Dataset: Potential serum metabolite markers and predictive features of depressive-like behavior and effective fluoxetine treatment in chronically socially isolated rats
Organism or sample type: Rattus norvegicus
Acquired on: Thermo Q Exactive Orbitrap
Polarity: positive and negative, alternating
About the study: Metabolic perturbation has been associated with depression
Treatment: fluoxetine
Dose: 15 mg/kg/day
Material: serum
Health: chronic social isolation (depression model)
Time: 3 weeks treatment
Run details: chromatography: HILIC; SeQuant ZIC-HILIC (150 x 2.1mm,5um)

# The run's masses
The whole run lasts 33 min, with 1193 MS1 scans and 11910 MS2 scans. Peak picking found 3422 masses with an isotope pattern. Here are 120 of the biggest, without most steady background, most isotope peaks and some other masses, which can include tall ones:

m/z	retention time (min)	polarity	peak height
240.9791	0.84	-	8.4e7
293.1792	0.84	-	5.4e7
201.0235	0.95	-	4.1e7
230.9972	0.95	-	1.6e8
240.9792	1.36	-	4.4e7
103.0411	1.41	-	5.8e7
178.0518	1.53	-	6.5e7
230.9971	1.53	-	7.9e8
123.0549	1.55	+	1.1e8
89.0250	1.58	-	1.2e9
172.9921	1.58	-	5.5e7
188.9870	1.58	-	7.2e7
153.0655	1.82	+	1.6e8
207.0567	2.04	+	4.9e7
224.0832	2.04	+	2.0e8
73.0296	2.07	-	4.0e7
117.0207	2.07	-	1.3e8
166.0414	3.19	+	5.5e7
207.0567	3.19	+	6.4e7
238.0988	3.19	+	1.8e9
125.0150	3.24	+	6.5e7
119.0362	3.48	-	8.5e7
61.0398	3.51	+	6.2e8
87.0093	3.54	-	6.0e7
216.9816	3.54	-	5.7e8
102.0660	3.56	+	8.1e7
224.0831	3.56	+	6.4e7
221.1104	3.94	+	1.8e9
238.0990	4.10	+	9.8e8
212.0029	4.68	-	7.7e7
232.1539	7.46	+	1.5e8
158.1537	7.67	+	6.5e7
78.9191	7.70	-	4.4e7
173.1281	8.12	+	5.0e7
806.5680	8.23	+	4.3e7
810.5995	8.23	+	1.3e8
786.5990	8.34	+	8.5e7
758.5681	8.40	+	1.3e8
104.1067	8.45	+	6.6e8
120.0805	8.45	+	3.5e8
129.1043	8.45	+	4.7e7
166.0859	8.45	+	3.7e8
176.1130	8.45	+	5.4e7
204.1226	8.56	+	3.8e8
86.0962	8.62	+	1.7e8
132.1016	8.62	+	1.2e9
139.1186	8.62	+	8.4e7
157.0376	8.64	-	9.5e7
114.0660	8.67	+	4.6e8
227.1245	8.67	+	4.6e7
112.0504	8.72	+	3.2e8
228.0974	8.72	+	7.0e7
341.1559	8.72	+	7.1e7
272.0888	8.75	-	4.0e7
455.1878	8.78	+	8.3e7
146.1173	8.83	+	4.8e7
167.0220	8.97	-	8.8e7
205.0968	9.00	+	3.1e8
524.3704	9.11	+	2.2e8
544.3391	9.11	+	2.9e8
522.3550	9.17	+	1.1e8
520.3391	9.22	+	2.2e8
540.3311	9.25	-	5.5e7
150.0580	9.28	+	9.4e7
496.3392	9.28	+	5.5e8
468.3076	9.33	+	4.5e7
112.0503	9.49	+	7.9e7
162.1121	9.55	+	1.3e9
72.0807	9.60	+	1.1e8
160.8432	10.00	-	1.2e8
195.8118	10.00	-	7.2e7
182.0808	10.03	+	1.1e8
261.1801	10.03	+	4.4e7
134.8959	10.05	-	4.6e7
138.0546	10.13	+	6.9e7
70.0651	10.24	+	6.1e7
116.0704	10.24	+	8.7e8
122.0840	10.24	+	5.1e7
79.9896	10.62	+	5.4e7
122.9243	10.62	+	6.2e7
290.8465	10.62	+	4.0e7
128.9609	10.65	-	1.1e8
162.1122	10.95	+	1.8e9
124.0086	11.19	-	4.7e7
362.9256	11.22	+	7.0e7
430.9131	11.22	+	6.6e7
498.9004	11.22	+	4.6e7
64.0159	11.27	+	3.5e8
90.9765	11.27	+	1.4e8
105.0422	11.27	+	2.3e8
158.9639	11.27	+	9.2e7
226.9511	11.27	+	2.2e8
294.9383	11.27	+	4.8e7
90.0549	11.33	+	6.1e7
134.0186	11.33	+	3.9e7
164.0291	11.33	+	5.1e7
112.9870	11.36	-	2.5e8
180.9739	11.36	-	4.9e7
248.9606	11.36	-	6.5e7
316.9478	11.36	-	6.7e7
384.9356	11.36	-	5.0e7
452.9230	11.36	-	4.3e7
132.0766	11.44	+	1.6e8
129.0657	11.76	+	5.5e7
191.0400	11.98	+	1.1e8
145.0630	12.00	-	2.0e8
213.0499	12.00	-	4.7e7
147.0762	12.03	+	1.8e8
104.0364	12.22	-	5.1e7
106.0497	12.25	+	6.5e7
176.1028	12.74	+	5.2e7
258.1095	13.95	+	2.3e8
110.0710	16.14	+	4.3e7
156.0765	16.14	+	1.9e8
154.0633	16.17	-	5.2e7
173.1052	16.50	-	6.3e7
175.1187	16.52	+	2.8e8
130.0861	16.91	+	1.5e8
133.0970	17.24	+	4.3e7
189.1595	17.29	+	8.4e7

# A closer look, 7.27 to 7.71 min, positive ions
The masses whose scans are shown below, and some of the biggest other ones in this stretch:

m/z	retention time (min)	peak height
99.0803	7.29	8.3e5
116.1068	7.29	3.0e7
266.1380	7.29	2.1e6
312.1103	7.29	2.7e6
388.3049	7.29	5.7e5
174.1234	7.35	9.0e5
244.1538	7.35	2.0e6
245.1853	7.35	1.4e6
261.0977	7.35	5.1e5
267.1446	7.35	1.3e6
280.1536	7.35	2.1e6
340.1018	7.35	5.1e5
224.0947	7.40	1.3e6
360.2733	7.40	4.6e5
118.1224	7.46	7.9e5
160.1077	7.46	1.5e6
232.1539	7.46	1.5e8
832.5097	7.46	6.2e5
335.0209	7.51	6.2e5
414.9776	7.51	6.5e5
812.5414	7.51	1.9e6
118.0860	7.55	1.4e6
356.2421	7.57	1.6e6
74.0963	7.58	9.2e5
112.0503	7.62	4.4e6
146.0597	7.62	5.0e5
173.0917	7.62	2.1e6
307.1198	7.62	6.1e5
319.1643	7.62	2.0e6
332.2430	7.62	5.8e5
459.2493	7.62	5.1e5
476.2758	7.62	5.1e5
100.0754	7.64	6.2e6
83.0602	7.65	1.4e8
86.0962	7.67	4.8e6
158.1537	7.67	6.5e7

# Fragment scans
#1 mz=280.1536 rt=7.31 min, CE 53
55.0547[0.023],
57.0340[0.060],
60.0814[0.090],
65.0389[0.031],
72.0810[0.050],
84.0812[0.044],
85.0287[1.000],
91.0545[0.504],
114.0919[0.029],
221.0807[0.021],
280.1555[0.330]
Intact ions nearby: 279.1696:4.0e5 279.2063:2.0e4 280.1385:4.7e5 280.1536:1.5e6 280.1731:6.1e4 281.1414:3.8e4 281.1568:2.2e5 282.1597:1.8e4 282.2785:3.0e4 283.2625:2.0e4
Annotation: Level 3: C15H22NO4 | [M]+ | Phenylacetyl-carnitine or isomer | C[N+](C)(C)CC(CC(=O)O)OC(=O)Cc1ccccc1.
Annotated peaks:
- 60.0814 C3H10N+
- 85.0287 C4H5O2+ (C11H17NO2 lost)
- 91.0545 C7H7+ (C8H15NO4 lost)
- 221.0807 C12H13O4+ (C3H9N lost)
- 280.1555 C15H22NO4+ (precursor)

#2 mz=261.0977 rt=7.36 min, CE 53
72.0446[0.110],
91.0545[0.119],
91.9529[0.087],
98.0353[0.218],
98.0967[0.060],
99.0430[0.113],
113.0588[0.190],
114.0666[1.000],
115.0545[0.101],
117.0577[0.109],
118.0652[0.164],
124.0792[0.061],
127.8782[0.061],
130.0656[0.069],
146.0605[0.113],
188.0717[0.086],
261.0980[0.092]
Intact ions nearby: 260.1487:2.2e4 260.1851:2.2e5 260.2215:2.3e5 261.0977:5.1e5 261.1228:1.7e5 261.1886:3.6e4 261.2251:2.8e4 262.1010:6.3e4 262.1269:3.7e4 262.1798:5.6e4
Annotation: Ion C12H13N4O3+, likely [M+H]+ of C12H12N4O3; structure open.
Candidates for C12H12N4O3 [M+H]+, with the chance of each:
- Cn1c(N)nc(O)c1C1(O)C(=O)Nc2ccccc21 (15%)
- other (85%)
Annotated peaks:
- 72.0446 C3H6NO+ (C9H7N3O2 lost)
- 91.0545 C7H7+ (C5H6N4O3 lost)
- 98.0353 C3H4N3O+ (C9H9NO2 lost)
- 114.0666 C4H8N3O+ (C8H5NO2 lost)
- 115.0545 C9H7+ (C3H6N4O3 lost)
- 117.0577 C8H7N+•
- 118.0652 C8H8N+ (C4H5N3O3 lost)
- 130.0656 C9H8N+ (C3H5N3O3 lost)
- 146.0605 C9H8NO+ (C3H5N3O2 lost)
- 188.0717 C11H10NO2+ (CH3N3O lost)
- 261.0980 C12H13N4O3+ (precursor)

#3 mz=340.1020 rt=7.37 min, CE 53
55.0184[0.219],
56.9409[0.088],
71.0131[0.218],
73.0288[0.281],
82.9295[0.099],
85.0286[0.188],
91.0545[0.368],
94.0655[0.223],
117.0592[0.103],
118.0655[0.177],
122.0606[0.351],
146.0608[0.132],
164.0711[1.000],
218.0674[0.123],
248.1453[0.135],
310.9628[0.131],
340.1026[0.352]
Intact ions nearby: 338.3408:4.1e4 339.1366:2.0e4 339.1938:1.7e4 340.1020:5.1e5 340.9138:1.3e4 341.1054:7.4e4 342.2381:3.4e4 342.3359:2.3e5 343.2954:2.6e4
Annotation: The ion is C15H18NO8+. Likely class: Organooxygen compounds.
Annotated peaks:
- 55.0184 C3H3O+
- 71.0131 C3H3O2+
- 73.0288 C3H5O2+
- 85.0286 C4H5O2+
- 91.0545 C7H7+
- 94.0655 C6H8N+
- 118.0655 C8H8N+
- 122.0606 C7H8NO+
- 146.0608 C9H8NO+ (C6H10O7 lost)
- 164.0711 C9H10NO2+ (C6H8O6 lost)
- 218.0674 C8H12NO6+ (C7H6O2 lost)
- 340.1026 C15H18NO8+ (precursor)

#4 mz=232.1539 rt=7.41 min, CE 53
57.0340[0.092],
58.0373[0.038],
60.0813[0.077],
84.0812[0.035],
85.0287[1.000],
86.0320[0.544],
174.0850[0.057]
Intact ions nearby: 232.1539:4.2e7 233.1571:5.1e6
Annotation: [M+H]+ of CAR 4:0, C11H21NO4; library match, given at the level the spectrum supports. The spectrum gives chain length, not branching or attachment site.
Annotated peaks:
- 57.0340 C3H5O+ (C8H17NO3 lost)
- 60.0813 C3H10N+ (C8H12O4 lost)
- 84.0812 C5H10N+ (C6H12O4 lost)
- 85.0287 C4H5O2+ (C7H17NO2 lost)

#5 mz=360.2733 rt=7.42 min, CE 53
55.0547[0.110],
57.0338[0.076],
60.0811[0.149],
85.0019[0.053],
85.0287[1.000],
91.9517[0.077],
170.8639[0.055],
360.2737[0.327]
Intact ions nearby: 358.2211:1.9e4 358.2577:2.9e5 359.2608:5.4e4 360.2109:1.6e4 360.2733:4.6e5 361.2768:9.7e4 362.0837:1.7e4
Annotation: CAR 12:0;O, C19H37NO5, [M+H]+; acylcarnitine by its class-specific fragments. Only the carbons, unsaturation and extra oxygens of the chain are known.
Annotated peaks:
- 55.0547 C4H7+
- 57.0338 C3H5O+
- 60.0811 C3H10N+
- 85.0287 C4H5O2+
- 360.2737 C19H38NO5+ (precursor)

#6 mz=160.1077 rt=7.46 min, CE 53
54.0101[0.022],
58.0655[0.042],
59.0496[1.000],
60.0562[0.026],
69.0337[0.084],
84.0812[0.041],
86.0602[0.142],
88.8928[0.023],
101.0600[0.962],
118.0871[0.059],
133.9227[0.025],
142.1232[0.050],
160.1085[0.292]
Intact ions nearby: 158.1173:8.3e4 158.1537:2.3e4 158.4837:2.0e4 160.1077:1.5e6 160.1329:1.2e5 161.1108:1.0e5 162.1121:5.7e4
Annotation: Ion C6H14N3O2+, likely [M+H]+ of C6H13N3O2; structure open. Likely class: Carboxylic acids and derivatives.
Candidates for C6H13N3O2 [M+H]+, with the chance of each:
- Guanidinobutyric acid methyl ester, COC(=O)CCCNC(=N)N (49%)
- other (51%)
Annotated peaks:
- 58.0655 C3H8N+ (C3H6N2O2 lost)
- 59.0496 C3H7O+ (C3H7N3O lost)
- 69.0337 C4H5O+ (C2H9N3O lost)
- 84.0812 C5H10N+ (CH4N2O2 lost)
- 86.0602 C4H8NO+ (C2H6N2O lost)
- 101.0600 C5H9O2+ (CH5N3 lost)
- 118.0871 C5H12NO2+ (CH2N2 lost)
- 160.1085 C6H14N3O2+ (precursor)

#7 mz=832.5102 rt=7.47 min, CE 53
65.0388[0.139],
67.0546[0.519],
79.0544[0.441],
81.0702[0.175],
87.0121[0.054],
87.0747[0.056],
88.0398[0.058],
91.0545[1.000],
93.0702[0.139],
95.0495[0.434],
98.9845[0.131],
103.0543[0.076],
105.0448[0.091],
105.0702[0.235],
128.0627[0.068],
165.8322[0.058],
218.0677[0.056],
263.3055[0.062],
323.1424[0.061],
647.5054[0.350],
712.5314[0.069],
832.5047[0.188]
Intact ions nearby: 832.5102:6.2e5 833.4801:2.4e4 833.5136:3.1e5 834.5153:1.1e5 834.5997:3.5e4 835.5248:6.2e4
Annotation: [M+H]+ of PS 40:8, C46H74NO10P (rule-based lipid annotation).
Annotated peaks:
- 65.0388 C5H5+
- 67.0546 C5H7+
- 79.0544 C6H7+
- 81.0702 C6H9+
- 88.0398 C3H6NO2+
- 91.0545 C7H7+
- 93.0702 C7H9+
- 95.0495 C6H7O+
- 98.9845 H4O4P+
- 103.0543 C8H7+
- 105.0702 C8H9+
- 323.1424 C17H24O4P+
- 647.5054 C43H67O4+ (C3H8NO6P lost)

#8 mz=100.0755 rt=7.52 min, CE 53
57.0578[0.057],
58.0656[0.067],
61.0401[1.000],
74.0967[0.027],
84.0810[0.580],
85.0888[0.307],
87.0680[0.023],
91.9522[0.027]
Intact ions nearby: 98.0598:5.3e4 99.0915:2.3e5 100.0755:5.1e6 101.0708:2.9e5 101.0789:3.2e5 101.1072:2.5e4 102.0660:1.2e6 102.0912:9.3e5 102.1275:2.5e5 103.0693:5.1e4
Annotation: Tentative composition C5H10NO+. Much of the strong signal is not assigned to this ion.

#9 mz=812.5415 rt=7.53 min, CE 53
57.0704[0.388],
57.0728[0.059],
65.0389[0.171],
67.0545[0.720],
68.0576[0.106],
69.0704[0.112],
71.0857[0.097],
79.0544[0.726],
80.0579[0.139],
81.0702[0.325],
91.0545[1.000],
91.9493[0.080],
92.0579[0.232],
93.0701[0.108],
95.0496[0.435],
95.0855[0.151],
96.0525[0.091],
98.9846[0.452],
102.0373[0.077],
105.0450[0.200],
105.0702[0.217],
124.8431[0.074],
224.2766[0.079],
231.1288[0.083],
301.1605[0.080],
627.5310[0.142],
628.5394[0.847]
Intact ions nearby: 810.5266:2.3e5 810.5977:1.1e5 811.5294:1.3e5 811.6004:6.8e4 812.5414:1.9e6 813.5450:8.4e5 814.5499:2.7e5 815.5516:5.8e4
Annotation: Tentative composition C44H79NO10P+.
Annotated peaks:
- 57.0704 C4H9+
- 65.0389 C5H5+
- 67.0545 C5H7+
- 69.0704 C5H9+
- 71.0857 C5H11+
- 79.0544 C6H7+
- 81.0702 C6H9+
- 91.0545 C7H7+
- 93.0701 C7H9+
- 95.0496 C6H7O+
- 95.0855 C7H11+
- 98.9846 H4O4P+
- 105.0702 C8H9+
- 301.1605 C22H21O+

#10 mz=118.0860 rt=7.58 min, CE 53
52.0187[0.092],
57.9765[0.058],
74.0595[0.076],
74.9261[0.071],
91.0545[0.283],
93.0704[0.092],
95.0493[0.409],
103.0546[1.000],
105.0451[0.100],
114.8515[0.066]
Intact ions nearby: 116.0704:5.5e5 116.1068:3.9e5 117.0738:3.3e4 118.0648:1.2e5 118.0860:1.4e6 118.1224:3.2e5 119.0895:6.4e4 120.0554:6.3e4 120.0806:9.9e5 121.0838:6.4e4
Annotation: The ion is C5H12NO2+. Much of the strong signal is not assigned to this ion.

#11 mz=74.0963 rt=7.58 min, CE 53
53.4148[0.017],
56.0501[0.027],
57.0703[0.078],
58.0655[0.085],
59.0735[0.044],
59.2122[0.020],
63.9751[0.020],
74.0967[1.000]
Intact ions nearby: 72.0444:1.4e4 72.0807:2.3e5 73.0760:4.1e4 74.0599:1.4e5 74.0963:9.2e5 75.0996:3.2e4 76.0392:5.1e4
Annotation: Ion C4H12N+, likely [M+H]+ of C4H11N; structure open.
Candidates, with the chance of each:
- N-Butylamine, CCCCN as [M+H]+ (14%)
- N,N-Dimethylethylamine, CCN(C)C as [M+H]+ (8%)
- N-methylpropylamine, CCCNC as [M+H]+ (7%)
- Diethylamine, CCNCC as [M+H]+ (5%)
- Tetramethylammonium, C[N+](C)(C)C as [M]+ (4%)
- other (62%)
Annotated peaks:
- 57.0703 C4H9+ (NH3 lost)
- 58.0655 C3H8N+ (CH4 lost)
- 74.0967 C4H12N+ (precursor)

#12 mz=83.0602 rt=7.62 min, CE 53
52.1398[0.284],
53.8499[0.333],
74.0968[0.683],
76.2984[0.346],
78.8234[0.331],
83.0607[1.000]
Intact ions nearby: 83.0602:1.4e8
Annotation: The ion is C4H7N2+. This scan alone may not settle the call. Much of the strong signal is not assigned to this ion.

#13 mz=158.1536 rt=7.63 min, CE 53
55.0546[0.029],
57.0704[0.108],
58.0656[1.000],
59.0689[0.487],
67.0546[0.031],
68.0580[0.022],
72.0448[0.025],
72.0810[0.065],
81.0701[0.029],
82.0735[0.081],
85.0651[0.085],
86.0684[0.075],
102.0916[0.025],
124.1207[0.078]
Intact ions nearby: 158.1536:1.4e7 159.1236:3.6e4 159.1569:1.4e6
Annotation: Ion C9H20NO+, likely [M+H]+ of C9H19NO; structure open.
Candidates for C9H19NO [M+H]+, with the chance of each:
- 2,2,6,6-Tetramethyl-4-piperidinol, CC1(C)CC(O)CC(C)(C)N1 (46%)
- other (54%)
Annotated peaks:
- 57.0704 C4H9+ (C5H11NO lost)
- 58.0656 C3H8N+ (C6H12O lost)
- 72.0810 C4H10N+ (C5H10O lost)
- 85.0651 C5H9O+ (C4H11N lost)

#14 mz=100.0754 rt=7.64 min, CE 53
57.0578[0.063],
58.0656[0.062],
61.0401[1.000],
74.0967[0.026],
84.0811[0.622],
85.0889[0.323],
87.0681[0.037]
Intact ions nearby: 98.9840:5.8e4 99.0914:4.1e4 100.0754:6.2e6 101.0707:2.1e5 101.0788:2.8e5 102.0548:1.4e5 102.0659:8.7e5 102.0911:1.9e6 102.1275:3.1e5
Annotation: Tentative composition C5H10NO+. May be an in-source fragment. Much of the strong signal is not assigned to this ion.

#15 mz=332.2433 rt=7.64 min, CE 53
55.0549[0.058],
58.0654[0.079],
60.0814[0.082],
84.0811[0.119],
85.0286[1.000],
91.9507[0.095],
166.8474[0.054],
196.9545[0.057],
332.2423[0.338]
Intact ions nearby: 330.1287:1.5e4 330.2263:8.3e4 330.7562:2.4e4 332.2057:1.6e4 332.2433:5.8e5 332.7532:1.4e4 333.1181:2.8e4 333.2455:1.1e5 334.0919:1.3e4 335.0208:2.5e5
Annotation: acylcarnitine; CAR 10:0;O; C17H33NO5; [M+H]+. The places of the oxygens and of any double bond are not determined.
Annotated peaks:
- 55.0549 C4H7+
- 58.0654 C3H8N+
- 60.0814 C3H10N+
- 84.0811 C5H10N+
- 85.0286 C4H5O2+
- 332.2423 C17H34NO5+ (precursor)

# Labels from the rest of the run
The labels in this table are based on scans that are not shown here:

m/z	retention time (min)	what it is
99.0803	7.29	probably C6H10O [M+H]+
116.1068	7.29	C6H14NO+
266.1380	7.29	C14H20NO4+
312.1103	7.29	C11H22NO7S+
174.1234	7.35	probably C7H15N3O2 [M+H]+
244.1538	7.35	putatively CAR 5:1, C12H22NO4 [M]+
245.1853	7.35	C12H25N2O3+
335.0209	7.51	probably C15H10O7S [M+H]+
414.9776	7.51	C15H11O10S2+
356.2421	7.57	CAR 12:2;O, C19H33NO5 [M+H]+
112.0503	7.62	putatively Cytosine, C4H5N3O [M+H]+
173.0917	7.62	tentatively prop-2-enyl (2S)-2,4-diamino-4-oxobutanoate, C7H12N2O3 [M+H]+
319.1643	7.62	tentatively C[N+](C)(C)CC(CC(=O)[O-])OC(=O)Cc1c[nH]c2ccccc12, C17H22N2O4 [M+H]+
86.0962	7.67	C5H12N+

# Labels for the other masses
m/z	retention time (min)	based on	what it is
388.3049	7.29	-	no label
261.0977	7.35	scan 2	probably C12H12N4O3 [M+H]+
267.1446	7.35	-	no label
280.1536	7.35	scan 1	tentatively Phenylacetyl-carnitine or an isomer, C15H22NO4 [M]+
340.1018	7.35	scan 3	C15H18NO8+
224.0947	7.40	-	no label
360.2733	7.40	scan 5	CAR 12:0;O, C19H37NO5 [M+H]+
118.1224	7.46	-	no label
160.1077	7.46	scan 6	probably C6H13N3O2 [M+H]+
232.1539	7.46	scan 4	putatively CAR 4:0, C11H21NO4 [M+H]+
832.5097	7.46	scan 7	PS 40:8, C46H74NO10P [M+H]+
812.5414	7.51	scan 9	tentatively C44H79NO10P+
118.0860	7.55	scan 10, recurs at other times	probably C5H12NO2+ (the spectrum may be mixed) (perhaps background, or a peak's tail)
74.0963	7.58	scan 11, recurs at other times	probably C4H11N [M+H]+ (perhaps background, or a peak's tail)
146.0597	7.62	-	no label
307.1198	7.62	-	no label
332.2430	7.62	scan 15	CAR 10:0;O, C17H33NO5 [M+H]+
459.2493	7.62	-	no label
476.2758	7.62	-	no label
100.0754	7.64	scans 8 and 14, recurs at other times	tentatively C5H10NO+ (the spectrum may be mixed) (perhaps background, or a peak's tail)
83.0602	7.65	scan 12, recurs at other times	probably C4H7N2+ (the spectrum may be mixed) (perhaps background, or a peak's tail)
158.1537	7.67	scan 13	probably C9H19NO [M+H]+